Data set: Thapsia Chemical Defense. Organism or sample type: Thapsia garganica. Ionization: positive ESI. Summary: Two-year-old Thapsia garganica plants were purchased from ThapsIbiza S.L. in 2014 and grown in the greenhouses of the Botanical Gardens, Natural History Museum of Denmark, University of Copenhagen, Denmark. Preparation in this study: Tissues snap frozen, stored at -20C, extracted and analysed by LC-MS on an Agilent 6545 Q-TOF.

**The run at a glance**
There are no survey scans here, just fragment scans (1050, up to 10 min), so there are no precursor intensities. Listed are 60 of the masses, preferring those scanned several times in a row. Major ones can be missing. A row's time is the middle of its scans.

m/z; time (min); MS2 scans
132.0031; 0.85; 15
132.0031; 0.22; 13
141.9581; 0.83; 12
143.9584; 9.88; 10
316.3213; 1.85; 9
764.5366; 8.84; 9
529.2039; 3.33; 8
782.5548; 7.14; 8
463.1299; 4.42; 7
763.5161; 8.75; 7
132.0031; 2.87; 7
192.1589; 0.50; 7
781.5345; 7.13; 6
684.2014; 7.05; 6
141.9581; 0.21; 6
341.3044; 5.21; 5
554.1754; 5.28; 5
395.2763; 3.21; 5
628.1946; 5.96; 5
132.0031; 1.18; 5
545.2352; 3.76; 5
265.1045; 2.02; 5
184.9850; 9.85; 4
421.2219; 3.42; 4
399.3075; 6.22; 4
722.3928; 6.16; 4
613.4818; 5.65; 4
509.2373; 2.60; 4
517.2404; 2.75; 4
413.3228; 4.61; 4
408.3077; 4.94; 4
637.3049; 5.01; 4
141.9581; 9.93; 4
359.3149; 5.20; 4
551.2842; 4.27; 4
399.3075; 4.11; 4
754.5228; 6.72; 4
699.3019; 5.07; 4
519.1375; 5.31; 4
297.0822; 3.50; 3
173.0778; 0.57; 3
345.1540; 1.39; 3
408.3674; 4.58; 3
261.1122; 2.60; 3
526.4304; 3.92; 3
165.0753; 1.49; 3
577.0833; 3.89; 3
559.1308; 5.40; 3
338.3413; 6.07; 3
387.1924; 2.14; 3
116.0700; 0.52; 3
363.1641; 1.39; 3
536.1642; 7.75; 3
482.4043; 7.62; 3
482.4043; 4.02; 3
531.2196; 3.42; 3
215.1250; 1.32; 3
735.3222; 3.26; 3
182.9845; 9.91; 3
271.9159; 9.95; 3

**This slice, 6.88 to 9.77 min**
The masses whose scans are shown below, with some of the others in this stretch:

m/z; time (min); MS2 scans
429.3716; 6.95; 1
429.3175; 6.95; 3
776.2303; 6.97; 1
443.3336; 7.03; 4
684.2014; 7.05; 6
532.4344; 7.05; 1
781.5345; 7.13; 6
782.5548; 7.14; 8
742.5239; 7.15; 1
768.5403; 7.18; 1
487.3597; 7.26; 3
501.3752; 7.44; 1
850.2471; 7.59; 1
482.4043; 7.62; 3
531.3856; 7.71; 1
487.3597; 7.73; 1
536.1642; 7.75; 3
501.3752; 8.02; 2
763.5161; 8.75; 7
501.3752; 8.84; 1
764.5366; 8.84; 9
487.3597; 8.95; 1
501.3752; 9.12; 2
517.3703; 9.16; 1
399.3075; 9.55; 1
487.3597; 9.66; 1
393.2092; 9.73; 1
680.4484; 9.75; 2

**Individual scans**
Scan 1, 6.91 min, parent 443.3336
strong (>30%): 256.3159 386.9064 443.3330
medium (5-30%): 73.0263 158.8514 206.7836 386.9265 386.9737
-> Tentative composition C23H48NaO6+. A better scan would help confirm this.

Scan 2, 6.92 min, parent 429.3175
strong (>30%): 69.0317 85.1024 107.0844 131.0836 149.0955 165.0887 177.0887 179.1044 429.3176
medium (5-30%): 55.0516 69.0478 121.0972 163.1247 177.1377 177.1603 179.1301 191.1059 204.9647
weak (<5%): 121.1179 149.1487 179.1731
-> Tentative composition C22H46NaO6+. A better scan would help confirm this. (p = 0.65).
Annotated peaks:
  69.0317 C2H6NaO+
  107.0844 C8H11+
  149.0955 C10H13O+
  429.3176 precursor

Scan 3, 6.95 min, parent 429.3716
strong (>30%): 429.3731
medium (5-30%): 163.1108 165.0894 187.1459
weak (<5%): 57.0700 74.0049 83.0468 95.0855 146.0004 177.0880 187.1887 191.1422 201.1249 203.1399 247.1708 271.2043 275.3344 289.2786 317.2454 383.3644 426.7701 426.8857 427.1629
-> Tentative composition C29H49O2+. (p = 0.83).
Annotated peaks:
  57.0700 C4H9+
  95.0855 C7H11+
  163.1108 C11H15O+
  165.0894 C10H13O2+
  191.1422 C13H19O+
  271.2043 C19H27O+
  317.2454 C21H33O2+
  383.3644 C28H47+
  429.3731 precursor

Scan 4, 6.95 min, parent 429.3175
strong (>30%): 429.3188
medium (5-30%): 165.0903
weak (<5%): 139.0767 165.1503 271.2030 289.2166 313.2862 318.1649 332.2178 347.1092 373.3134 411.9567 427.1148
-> Tentative composition C22H46NaO6+. A better scan would help confirm this. (p = 0.71).
Annotated peaks:
  165.0903 C10H13O2+
  429.3188 precursor

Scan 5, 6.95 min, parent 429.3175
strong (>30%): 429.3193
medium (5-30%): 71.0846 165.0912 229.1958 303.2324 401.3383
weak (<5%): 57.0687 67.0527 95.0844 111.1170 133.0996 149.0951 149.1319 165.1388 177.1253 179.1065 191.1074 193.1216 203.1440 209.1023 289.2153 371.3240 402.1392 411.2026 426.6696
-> Tentative composition C22H46NaO6+. A better scan would help confirm this. (p = 0.66).
Annotated peaks:
  57.0687 C4H9+
  71.0846 C5H11+
  95.0844 C7H11+
  111.1170 C8H15+
  133.0996 C10H13+
  149.0951 C10H13O+
  149.1319 C11H17+
  165.0912 C10H13O2+
  179.1065 C11H15O2+
  193.1216 C12H17O2+
  203.1440 C14H19O+
  229.1958 C17H25+
  429.3193 precursor

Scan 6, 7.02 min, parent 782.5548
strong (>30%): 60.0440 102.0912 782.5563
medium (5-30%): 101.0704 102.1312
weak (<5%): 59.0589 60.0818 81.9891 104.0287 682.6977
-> Small ions: 101.0704 C4H9N2O+, 60.0440 C2H6NO+. No formula scored well. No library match.

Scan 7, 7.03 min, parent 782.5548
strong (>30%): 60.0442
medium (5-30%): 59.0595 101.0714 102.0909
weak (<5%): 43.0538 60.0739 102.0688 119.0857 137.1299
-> Small ions: 101.0714 C4H9N2O+, 60.0442 C2H6NO+, 59.0595 C2H7N2+. No formula scored well. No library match.

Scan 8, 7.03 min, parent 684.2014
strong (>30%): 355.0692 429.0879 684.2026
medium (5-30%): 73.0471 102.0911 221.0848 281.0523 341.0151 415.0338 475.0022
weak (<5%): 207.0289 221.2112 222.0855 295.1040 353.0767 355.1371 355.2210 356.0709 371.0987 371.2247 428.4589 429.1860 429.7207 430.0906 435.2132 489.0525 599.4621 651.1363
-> Reads as siloxane background ion. (p = 0.95)

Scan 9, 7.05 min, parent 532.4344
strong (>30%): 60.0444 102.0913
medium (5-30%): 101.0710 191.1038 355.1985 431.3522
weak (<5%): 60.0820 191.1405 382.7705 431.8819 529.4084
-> Small ions: 101.0710 C4H9N2O+, 60.0444 C2H6NO+. No formula scored well. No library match.

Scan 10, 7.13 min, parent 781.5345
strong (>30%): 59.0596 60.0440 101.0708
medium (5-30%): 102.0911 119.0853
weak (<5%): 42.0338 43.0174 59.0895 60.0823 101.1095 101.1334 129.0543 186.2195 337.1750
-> Small ions: 119.0853 C9H11+, 101.0708 C4H9N2O+, 60.0440 C2H6NO+, 59.0596 C2H7N2+. No formula scored well. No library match.

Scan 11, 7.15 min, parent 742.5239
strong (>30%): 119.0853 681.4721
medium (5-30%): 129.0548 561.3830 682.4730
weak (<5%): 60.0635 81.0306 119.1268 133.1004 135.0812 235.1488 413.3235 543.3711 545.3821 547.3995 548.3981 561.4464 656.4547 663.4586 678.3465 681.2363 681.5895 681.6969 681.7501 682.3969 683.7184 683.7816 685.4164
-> Small ions: 129.0548 C6H9O3+, 119.0853 C9H11+. No formula scored well. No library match.

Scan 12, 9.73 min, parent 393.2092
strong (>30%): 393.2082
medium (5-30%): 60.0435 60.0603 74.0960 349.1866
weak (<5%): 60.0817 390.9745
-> Small ions: 74.0960 C4H12N+, 60.0817 C3H10N+, 60.0435 C2H6NO+. No formula scored well. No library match.

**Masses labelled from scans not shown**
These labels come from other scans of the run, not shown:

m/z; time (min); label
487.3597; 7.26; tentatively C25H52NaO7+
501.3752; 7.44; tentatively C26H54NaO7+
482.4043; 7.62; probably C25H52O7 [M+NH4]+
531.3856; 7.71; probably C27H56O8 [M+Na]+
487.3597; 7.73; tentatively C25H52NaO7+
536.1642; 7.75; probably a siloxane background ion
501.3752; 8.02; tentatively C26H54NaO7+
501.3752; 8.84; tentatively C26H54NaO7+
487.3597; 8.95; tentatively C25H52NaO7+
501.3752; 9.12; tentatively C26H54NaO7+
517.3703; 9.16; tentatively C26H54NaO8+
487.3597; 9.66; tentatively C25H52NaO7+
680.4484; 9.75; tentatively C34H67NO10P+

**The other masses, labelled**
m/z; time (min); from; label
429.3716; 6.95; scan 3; tentatively C29H49O2+
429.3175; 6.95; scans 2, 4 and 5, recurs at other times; tentatively C22H46NaO6+ (perhaps background, or a peak's tail)
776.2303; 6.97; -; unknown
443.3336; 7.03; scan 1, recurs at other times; tentatively C23H48NaO6+ (perhaps background, or a peak's tail)
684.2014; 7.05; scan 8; probably a siloxane background ion
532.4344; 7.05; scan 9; unknown
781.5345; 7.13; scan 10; unknown
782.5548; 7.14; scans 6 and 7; unknown
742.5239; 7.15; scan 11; unknown
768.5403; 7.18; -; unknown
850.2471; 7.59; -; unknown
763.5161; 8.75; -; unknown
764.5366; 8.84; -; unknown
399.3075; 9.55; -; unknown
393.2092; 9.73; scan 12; unknown